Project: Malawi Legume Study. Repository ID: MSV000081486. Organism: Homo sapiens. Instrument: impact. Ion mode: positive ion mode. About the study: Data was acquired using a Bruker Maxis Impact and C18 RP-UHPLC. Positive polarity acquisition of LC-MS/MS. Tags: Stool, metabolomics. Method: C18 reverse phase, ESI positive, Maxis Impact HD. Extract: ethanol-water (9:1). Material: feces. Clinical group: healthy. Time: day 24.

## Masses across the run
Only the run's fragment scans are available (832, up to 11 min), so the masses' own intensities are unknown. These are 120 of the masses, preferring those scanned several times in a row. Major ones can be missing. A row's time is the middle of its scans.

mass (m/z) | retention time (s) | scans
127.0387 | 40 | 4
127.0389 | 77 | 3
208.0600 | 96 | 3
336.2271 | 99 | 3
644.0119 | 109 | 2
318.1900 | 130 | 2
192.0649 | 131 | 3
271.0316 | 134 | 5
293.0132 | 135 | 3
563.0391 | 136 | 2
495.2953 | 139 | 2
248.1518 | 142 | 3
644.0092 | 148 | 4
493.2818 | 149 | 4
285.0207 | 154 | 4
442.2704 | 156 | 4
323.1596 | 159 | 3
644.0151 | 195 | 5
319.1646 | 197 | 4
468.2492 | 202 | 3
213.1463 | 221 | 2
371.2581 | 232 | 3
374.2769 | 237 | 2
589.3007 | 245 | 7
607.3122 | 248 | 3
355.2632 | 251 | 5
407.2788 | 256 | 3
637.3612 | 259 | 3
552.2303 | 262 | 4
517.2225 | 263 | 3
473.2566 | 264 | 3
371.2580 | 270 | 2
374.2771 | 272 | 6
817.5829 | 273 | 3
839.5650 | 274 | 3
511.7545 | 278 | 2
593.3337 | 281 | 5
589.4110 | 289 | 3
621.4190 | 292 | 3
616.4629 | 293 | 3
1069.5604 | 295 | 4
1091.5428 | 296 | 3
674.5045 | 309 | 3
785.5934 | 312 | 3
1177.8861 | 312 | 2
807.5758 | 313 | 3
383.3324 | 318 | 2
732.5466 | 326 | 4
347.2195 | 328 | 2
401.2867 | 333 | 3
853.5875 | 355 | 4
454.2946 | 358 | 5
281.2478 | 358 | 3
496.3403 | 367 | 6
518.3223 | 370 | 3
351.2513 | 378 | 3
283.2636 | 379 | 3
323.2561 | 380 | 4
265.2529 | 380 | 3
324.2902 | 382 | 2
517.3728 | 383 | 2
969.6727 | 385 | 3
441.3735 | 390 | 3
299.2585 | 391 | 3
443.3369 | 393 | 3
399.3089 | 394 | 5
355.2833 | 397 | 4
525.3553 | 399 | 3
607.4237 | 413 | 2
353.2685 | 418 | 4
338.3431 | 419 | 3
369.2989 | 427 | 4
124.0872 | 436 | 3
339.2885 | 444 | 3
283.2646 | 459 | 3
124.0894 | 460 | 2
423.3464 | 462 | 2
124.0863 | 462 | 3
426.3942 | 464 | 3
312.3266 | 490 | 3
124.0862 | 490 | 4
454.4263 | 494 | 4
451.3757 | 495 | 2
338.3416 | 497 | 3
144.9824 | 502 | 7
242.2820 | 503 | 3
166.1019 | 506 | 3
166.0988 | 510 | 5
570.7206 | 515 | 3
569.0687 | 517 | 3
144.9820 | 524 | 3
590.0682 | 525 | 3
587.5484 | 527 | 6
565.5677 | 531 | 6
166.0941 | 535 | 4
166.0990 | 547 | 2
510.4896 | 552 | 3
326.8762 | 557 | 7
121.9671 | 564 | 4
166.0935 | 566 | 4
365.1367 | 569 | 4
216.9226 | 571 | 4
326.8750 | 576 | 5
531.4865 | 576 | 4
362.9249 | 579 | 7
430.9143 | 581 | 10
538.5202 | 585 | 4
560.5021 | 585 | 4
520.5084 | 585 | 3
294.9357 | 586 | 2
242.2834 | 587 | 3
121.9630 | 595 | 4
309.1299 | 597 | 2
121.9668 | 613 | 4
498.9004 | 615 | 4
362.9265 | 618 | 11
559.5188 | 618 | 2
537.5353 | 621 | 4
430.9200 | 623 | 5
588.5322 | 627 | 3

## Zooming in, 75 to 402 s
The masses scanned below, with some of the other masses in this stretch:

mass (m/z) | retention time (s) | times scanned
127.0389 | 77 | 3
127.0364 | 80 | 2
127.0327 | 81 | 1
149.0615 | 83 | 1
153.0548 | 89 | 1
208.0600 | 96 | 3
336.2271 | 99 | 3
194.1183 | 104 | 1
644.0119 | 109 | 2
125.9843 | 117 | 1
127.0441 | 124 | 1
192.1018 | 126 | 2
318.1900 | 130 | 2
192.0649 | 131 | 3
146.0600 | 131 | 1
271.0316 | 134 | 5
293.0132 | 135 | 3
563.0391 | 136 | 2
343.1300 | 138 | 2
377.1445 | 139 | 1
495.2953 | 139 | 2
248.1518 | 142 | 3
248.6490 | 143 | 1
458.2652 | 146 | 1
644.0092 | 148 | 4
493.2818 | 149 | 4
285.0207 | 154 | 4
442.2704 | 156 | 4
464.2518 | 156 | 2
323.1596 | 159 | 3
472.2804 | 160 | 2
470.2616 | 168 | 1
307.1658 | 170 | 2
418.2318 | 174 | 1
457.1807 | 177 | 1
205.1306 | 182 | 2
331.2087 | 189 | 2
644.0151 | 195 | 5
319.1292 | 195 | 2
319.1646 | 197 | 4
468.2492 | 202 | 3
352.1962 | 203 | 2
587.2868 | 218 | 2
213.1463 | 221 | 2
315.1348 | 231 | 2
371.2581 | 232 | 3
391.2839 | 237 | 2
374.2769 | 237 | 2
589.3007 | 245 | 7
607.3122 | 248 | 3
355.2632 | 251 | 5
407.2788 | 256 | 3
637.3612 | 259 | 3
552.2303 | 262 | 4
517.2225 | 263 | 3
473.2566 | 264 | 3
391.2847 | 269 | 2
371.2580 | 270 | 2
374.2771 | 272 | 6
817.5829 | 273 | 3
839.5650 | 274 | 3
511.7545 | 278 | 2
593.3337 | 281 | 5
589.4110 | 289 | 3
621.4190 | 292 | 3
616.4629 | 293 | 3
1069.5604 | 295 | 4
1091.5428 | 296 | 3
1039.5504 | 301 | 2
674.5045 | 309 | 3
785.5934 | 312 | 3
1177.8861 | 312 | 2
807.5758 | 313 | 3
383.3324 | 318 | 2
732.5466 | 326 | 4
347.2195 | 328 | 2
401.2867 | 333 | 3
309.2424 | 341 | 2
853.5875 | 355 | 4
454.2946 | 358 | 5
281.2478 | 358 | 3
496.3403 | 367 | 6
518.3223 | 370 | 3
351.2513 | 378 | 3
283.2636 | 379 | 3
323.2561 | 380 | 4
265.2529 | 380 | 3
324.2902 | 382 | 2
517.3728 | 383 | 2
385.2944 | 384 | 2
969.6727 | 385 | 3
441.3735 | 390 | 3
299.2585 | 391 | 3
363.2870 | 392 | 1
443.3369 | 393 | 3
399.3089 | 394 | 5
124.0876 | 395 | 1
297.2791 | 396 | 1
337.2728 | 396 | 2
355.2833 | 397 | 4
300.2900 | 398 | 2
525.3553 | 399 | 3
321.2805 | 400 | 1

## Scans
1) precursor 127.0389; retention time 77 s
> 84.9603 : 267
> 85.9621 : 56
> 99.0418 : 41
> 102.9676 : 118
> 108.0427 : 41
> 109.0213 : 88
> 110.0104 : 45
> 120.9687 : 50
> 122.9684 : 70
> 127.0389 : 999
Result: Best ion formula, uncertain: C6H7O3+. The call may need more than this one scan.

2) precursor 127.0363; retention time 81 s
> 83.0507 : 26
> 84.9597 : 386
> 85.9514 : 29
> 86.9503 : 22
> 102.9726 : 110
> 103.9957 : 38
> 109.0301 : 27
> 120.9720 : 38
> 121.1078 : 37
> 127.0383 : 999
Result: Likely inorganic or metal-containing ion. This scan alone may not settle the call. Estimated probability 0.72.

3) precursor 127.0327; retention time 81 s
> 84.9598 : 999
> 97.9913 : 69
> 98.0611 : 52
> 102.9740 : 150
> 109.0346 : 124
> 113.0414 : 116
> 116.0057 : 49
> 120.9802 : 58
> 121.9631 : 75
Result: Likely inorganic or metal-containing ion. Estimated probability 0.80.

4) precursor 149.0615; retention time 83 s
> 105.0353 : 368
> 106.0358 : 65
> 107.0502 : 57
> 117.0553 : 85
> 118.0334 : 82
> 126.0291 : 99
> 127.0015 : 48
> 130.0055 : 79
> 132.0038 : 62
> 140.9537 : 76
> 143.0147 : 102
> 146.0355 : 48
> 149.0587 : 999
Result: Neutral losses: C2H2O to 107.0502. Fragments with one fitting formula: 107.0502 C7H7O+.

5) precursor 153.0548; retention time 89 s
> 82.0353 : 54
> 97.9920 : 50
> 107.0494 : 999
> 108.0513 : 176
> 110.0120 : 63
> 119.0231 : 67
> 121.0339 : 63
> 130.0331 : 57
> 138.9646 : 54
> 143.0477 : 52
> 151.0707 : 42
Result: Likely formula C8H8O3 ([M+H]+, ion C8H9O3+). This scan alone may not settle the call. Estimated probability 0.71.
Fragment ions:
- 107.0494: C7H7O+ (CH2O2 lost)

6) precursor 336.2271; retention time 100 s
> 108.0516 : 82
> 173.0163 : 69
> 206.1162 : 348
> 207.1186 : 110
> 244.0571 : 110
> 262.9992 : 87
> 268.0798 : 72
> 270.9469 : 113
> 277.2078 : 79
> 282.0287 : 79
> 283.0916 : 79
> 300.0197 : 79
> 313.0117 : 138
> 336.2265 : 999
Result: Best ion formula, uncertain: C18H30N3O3+. This scan alone may not settle the call.

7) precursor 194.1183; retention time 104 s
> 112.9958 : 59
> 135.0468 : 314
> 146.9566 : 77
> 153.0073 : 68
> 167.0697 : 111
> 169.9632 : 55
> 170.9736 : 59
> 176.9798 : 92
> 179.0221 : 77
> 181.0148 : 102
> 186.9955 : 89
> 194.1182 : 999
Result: Ion formula C11H16NO2+; adduct and structure open. This scan alone may not settle the call.

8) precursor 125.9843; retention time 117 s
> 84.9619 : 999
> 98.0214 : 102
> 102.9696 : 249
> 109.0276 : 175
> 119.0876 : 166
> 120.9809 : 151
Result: Probably not a sample metabolite as such: calcium adduct ion, CaC3H4NO2+. Estimated probability 0.89.

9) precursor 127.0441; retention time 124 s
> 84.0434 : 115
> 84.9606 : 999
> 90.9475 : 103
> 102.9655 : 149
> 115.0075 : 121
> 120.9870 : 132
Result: Likely inorganic or metal-containing ion. Estimated probability 0.80.

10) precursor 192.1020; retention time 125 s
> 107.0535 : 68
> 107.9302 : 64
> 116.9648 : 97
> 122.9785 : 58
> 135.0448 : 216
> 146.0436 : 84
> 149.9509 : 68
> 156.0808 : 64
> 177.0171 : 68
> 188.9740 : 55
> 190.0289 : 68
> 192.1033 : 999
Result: Best ion formula, uncertain: C11H14NO2+.

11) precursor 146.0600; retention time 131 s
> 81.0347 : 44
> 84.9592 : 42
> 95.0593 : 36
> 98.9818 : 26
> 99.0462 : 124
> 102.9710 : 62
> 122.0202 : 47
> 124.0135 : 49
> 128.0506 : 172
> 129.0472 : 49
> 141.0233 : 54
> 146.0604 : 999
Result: Ion formula C9H8NO+; adduct and structure open. Possibly formed in the source.

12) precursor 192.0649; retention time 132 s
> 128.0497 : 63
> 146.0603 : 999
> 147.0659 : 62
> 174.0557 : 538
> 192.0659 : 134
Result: Tentatively (2-oxo-2,3-dihydro-1H-indol-3-yl)acetic acid, O=C(O)CC1C(O)=Nc2ccccc21 (C10H9NO3, [M+H]+). This scan alone may not settle the call. Estimated probability 0.54.
Fragment ions:
- 128.0497: C9H6N+ (CH2O2 + H2O lost)
- 146.0603: C9H8NO+ (CH2O2 lost)
- 174.0557: C10H8NO2+ (H2O lost)
- 192.0659: precursor
Possible structures for C10H9NO3 [M+H]+ (probability):
- (2-oxo-2,3-dihydro-1H-indol-3-yl)acetic acid, O=C(O)CC1C(O)=Nc2ccccc21 0.54
- 5-hydroxyindole-3-acetic acid, O=C(O)Cc1c[nH]c2ccc(O)cc12 0.04
- not listed 0.42

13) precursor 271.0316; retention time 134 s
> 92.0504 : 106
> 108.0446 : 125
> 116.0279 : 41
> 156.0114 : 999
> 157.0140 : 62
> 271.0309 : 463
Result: Neutral formula C9H10N4O2S2 ([M+H]+); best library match sulfamethizole, SMILES Cc1nnc(NS(=O)(=O)c2ccc(N)cc2)s1.
Fragment ions:
- 92.0504: C6H6N+ (*c1ccc(N)cc1)
- 108.0446: C6H6NO+
- 116.0279: C3H6N3S+
- 156.0114: C6H6NO2S+ (*S(=O)(=O)c1ccc(N)cc1)
- 271.0309: precursor

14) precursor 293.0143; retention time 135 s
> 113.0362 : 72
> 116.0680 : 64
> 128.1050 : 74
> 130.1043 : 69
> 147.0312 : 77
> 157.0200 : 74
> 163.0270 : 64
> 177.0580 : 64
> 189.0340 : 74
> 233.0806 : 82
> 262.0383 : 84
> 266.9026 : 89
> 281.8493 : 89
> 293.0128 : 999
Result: Elutes with scan 13, and together they fit one molecule, C9H10N4O2S2, as [M+H]+ there and [M+Na]+ here. That would make the ion C9H10N4NaO2S2+.

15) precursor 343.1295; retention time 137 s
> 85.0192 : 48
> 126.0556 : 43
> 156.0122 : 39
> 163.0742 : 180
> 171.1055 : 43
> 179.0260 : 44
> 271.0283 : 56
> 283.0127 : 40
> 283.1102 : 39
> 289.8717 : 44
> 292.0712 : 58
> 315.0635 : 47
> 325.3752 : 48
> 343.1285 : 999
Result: Best ion formula, uncertain: C18H19N2O5+. This scan alone may not settle the call.

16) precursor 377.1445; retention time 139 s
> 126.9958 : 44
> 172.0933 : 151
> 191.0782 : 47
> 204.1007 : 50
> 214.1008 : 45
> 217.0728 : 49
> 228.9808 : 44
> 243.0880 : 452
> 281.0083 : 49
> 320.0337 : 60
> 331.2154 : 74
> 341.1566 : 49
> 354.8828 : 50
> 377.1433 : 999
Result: Tentatively Riboflavin, Cc1cc2nc3c(=O)[nH]c(=O)nc-3n(CC(O)C(O)C(O)CO)c2cc1C (C17H20N4O6, [M+H]+). Estimated probability 0.58. Class: Pteridines and derivatives.
Fragment ions:
- 191.0782: C5H11N4O4+
- 217.0728: C10H9N4O2+
- 377.1433: precursor
Possible structures for C17H20N4O6 [M+H]+ (probability):
- Riboflavin, Cc1cc2nc3c(=O)[nH]c(=O)nc-3n(CC(O)C(O)C(O)CO)c2cc1C 0.58
- not listed 0.42

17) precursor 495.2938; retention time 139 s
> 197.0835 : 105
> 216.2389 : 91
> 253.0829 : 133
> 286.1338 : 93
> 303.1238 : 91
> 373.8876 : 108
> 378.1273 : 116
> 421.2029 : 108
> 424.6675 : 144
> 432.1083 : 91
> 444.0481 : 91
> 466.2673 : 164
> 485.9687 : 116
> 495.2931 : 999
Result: Best ion formula, uncertain: C28H39N4O4+. This scan alone may not settle the call.

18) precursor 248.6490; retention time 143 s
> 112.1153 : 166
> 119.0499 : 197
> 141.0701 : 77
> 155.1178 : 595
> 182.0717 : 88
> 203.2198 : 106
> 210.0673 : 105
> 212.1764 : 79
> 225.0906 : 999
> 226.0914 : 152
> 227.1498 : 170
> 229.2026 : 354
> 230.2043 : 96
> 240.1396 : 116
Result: No annotation.

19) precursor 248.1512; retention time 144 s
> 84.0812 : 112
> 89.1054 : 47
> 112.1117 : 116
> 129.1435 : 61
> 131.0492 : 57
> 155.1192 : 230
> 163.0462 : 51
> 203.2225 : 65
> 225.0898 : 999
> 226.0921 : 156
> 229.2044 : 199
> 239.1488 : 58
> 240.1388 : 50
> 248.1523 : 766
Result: Fragments with one fitting formula: 155.1192 C8H15N2O+, 112.1117 C7H14N+, 84.0812 C5H10N+.

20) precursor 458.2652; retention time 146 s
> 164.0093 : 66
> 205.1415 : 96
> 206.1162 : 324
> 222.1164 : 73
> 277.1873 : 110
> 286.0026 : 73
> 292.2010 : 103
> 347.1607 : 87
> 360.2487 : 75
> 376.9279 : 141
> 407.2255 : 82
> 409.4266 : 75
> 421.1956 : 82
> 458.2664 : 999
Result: Ion formula C25H36N3O5+; adduct and structure open. This scan alone may not settle the call.

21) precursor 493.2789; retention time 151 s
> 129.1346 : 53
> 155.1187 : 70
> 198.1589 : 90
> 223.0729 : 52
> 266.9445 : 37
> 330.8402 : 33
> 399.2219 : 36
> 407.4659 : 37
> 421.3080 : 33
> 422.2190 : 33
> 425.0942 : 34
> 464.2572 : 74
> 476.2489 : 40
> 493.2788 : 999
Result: Best ion formula, uncertain: C28H37N4O4+. This scan alone may not settle the call.

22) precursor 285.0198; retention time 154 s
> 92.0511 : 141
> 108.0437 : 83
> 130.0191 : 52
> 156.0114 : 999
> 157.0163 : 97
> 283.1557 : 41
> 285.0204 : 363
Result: [M+H]+ of C10H9ClN4O2S, probably Sulfachloropyridazine, Nc1ccc(S(=O)(=O)Nc2ccc(Cl)nn2)cc1. Estimated probability 0.73. Class: Benzene and substituted derivatives.
Fragment ions:
- 108.0437: C6H6NO+
- 156.0114: C6H6NO2S+ (*S(=O)(=O)c1ccc(N)cc1)
- 285.0204: precursor
Possible structures for C10H9ClN4O2S [M+H]+ (probability):
- Sulfachloropyridazine, Nc1ccc(S(=O)(=O)Nc2ccc(Cl)nn2)cc1 0.73
- Sulfaclozine, Nc1ccc(S(=O)(=O)Nc2cncc(Cl)n2)cc1 0.09
- not listed 0.18

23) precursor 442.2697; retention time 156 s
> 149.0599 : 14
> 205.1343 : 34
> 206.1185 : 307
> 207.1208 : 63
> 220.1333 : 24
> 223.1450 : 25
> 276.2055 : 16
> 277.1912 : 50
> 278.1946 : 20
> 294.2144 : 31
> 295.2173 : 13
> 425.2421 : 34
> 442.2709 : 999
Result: Likely formula C25H35N3O4 ([M+H]+, ion C25H36N3O4+). Estimated probability 0.86.
Fragment ions:
- 149.0599: C9H9O2+
- 205.1343: C12H17N2O+
- 206.1185: C12H16NO2+
- 220.1333: C13H18NO2+
- 223.1450: C12H19N2O2+
- 276.2055: C16H26N3O+
- 277.1912: C16H25N2O2+
- 425.2421: C25H33N2O4+ (NH3 lost)
- 442.2709: precursor
Possible structures for C25H35N3O4 [M+H]+ (probability):
- NCCCCN(CCCNC(=O)CCc1ccc(O)cc1)C(=O)CCc1ccc(O)cc1 (in silico) 0.11
- O=C(CCc1ccc(O)cc1)NCCCCNCCCNC(=O)CCc1ccc(O)cc1 (in silico) 0.05
- not listed 0.84

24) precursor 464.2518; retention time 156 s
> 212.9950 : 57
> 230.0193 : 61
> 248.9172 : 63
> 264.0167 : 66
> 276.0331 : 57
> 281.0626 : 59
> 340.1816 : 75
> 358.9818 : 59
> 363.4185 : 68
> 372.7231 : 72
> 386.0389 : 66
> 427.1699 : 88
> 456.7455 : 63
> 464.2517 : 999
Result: Appears at about the same time as scan 23, and together they fit one molecule, C25H35N3O4, as [M+H]+ there and [M+Na]+ here. So this ion is probably C25H35N3NaO4+.

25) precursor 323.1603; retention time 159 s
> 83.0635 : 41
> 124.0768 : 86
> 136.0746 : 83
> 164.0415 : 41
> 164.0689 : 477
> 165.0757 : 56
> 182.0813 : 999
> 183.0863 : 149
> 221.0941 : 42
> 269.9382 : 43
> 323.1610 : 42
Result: Best ion formula, uncertain: C16H23N2O5+. Estimated probability 0.51.
Fragment ions:
- 124.0768: C7H10NO+
- 136.0746: C8H10NO+
- 165.0757: C6H13O5+
- 182.0813: C9H12NO3+
- 323.1610: precursor

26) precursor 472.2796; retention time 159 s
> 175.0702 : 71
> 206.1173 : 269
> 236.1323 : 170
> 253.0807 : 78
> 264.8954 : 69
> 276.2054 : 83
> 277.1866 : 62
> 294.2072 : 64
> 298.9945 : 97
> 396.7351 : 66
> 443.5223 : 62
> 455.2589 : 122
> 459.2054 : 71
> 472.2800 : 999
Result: Best ion formula, uncertain: C26H38N3O5+. This scan alone may not settle the call.

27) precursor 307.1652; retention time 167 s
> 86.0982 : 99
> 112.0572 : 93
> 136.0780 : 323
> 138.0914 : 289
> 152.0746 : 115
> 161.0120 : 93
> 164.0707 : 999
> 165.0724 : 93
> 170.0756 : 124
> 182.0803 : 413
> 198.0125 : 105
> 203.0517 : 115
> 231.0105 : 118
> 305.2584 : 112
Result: Best ion formula, uncertain: C16H23N2O4+. Estimated probability 0.61.
Fragment ions:
- 138.0914: C8H12NO+
- 164.0707: C9H10NO2+
- 182.0803: C9H12NO3+

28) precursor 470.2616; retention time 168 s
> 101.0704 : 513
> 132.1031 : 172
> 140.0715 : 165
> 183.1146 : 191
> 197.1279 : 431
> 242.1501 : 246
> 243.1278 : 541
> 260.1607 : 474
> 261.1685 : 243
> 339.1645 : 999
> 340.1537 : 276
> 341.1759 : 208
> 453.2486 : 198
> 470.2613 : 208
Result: Best ion formula, uncertain: C21H36N5O7+. Estimated probability 0.60.
Fragment ions:
- 101.0704: C4H9N2O+
- 132.1031: C6H14NO2+
- 140.0715: C7H10NO2+
- 197.1279: C10H17N2O2+
- 242.1501: C11H20N3O3+
- 260.1607: C11H22N3O4+
- 339.1645: C15H23N4O5+
- 470.2613: precursor

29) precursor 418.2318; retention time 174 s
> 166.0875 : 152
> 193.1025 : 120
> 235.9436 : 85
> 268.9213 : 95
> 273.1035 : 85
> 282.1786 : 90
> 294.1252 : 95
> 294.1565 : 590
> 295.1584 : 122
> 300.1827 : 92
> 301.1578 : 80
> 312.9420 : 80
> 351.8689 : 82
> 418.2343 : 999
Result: Best ion formula, uncertain: C23H28N7O+. This scan alone may not settle the call.

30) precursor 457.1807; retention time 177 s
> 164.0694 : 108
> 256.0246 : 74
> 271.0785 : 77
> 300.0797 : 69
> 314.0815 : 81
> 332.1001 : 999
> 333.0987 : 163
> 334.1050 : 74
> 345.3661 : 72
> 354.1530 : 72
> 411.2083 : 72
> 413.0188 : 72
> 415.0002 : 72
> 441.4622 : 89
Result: No confident match or formula.

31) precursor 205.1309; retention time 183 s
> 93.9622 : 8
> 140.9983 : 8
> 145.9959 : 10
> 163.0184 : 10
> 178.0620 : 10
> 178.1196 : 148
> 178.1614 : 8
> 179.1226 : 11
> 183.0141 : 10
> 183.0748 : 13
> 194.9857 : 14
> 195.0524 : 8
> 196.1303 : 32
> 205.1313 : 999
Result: Ion formula C10H18N2NaO+; adduct and structure open. This scan alone may not settle the call. Estimated probability 0.92.
Fragment ions:
- 178.1196: C9H17NNaO+ (HCN lost)
- 205.1313: precursor

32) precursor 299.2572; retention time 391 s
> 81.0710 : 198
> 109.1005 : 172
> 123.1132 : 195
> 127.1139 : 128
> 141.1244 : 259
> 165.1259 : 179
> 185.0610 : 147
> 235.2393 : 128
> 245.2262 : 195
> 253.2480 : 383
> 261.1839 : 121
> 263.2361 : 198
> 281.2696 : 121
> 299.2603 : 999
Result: Best ion formula, uncertain: C18H35O3+.

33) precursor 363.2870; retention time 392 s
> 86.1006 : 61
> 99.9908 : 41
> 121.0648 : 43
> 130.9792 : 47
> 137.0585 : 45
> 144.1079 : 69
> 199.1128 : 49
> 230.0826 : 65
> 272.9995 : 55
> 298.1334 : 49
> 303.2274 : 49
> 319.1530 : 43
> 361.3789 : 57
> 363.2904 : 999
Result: Ion formula C21H40NaO3+; adduct and structure open. This ion alone may not settle the call.

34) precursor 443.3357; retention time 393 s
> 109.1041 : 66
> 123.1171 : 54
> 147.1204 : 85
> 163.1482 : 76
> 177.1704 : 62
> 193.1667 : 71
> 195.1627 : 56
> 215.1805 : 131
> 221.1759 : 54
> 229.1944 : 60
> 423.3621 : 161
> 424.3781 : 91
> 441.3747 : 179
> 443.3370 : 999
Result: Best ion formula, uncertain: C23H48NaO6+. This ion alone may not settle the call.

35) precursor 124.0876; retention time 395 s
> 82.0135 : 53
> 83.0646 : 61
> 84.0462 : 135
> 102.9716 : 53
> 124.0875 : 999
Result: Best ion formula, uncertain: C6H10N3+. This scan alone may not settle the call.

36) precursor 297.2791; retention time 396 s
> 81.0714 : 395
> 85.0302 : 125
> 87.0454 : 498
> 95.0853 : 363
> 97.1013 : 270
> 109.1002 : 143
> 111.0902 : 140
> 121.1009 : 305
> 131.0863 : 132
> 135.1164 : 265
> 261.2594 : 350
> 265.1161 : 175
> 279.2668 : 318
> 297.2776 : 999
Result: Ion formula C19H37O2+; adduct and structure open.

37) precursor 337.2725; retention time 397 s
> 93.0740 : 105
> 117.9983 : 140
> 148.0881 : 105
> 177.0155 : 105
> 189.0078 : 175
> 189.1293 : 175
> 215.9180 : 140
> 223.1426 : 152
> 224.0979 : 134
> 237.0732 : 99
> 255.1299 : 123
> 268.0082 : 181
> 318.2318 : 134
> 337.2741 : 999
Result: Best ion formula, uncertain: C21H37O3+. This scan alone may not settle the call.

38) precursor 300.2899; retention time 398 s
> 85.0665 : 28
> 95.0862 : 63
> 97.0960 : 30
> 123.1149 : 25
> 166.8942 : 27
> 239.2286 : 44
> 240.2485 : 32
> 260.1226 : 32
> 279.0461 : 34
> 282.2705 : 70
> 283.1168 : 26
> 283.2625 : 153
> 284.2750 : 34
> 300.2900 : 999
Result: Ion formula C18H38NO2+; adduct and structure open.

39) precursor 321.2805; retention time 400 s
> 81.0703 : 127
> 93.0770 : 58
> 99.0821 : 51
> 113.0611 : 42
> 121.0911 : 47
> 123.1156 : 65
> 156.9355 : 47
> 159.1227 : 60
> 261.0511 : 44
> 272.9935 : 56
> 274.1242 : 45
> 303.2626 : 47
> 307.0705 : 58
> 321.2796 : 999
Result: Tentatively pregnanediol, CC(O)C1CCC2C3CCC4CC(O)CCC4(C)C3CCC12C (C21H36O2, [M+H]+).

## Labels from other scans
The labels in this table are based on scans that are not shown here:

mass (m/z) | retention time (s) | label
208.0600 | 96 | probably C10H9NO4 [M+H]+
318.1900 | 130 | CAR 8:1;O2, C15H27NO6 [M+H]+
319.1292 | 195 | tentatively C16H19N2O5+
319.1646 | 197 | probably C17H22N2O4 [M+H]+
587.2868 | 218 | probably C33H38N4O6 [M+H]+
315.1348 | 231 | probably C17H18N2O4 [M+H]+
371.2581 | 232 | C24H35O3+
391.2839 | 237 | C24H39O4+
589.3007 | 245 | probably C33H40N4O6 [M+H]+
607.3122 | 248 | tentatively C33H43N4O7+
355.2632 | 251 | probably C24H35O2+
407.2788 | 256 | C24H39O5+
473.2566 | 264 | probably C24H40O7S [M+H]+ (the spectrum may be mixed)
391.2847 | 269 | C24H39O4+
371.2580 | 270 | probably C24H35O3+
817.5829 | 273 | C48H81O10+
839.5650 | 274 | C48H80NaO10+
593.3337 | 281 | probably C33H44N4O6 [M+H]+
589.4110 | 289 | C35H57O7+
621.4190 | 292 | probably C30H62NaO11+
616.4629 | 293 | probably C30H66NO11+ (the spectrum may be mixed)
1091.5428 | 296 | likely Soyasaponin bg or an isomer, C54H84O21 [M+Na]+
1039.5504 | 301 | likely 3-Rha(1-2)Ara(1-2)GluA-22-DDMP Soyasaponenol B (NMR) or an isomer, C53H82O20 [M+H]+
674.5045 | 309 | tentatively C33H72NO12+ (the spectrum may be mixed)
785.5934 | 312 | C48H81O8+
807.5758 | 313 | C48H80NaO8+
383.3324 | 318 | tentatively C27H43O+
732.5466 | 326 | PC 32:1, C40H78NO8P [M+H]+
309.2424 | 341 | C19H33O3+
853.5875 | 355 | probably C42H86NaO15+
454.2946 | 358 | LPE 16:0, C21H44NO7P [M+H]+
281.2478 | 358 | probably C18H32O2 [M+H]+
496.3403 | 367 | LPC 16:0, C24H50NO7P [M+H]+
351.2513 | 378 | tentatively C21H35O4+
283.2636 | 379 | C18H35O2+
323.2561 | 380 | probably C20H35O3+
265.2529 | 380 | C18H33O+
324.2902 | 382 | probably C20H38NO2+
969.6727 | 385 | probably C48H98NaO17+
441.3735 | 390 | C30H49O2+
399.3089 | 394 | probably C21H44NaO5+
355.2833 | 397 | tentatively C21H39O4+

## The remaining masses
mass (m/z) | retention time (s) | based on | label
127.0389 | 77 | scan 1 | tentatively C6H7O3+
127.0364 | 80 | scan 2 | probably an inorganic or metal-containing ion
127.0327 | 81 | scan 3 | probably an inorganic or metal-containing ion
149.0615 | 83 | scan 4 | unknown
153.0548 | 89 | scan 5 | probably C8H8O3 [M+H]+
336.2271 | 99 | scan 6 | tentatively C18H30N3O3+
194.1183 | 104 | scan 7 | probably C11H16NO2+
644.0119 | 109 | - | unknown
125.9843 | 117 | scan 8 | probably a calcium adduct ion
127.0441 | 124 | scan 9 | probably an inorganic or metal-containing ion
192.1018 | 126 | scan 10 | tentatively C11H14NO2+
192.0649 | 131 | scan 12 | tentatively (2-oxo-2,3-dihydro-1H-indol-3-yl)acetic acid, C10H9NO3 [M+H]+
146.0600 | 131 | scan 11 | probably C9H8NO+
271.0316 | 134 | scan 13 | putatively sulfamethizole, C9H10N4O2S2 [M+H]+, often an added standard
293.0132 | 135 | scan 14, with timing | probably [M+Na]+ of the molecule that gives 271.0316 (putatively sulfamethizole), often an added standard
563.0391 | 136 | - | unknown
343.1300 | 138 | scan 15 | tentatively C18H19N2O5+
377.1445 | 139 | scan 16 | tentatively Riboflavin, C17H20N4O6 [M+H]+
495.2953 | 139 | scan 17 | tentatively C28H39N4O4+
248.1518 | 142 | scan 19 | unknown
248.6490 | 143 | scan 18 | unknown
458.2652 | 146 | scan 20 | probably C25H36N3O5+
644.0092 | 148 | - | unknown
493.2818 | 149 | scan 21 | tentatively C28H37N4O4+
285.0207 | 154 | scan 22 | likely Sulfachloropyridazine, C10H9ClN4O2S [M+H]+, often an added standard
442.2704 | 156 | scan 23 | probably C25H35N3O4 [M+H]+
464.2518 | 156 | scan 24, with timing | probably [M+Na]+ of the molecule that gives 442.2704 (C25H35N3O4)
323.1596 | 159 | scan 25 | tentatively C16H23N2O5+
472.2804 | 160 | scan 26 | tentatively C26H38N3O5+
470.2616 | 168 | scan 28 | tentatively C21H36N5O7+
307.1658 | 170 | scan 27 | tentatively C16H23N2O4+
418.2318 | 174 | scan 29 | tentatively C23H28N7O+
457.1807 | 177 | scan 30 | unknown
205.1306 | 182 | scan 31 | probably C10H18N2NaO+
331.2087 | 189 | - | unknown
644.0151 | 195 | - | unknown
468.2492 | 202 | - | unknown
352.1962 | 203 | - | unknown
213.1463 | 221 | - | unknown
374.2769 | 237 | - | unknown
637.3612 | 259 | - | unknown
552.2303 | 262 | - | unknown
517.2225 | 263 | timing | probably [M+2Na-H]+ of the molecule that gives 473.2566 (C24H40O7S)
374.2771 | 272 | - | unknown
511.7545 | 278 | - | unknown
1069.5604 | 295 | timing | probably [M+H]+ of the molecule that gives 1091.5428 (likely Soyasaponin bg or an isomer)
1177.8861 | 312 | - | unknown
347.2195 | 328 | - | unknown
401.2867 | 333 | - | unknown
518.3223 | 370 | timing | probably [M+Na]+ of the molecule that gives 496.3403 (LPC 16:0)
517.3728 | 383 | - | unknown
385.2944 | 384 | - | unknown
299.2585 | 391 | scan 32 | tentatively C18H35O3+
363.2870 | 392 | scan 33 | probably C21H40NaO3+
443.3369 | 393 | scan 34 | tentatively C23H48NaO6+
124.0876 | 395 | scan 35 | tentatively C6H10N3+
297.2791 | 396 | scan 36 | probably C19H37O2+
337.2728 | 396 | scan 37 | tentatively C21H37O3+
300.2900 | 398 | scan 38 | probably C18H38NO2+
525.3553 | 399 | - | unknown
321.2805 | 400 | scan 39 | tentatively pregnanediol, C21H36O2 [M+H]+

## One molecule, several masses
- At 134 s, 2 masses probably come from one molecule, putatively sulfamethizole (C9H10N4O2S2), often an added standard: 271.0316 [M+H]+ and 293.0132 [M+Na]+.
- At 156 s, 2 masses probably come from one molecule, C25H35N3O4: 442.2704 [M+H]+ and 464.2518 [M+Na]+.
- At 264 s, 2 masses probably come from one molecule, C24H40O7S: 473.2566 [M+H]+ and 517.2225 [M+2Na-H]+.
- At 296 s, 2 masses probably come from one molecule, likely Soyasaponin bg or an isomer (C54H84O21): 1091.5428 [M+Na]+ and 1069.5604 [M+H]+.
- At 367 s, 2 masses probably come from one molecule, LPC 16:0 (C24H50NO7P): 496.3403 [M+H]+ and 518.3223 [M+Na]+.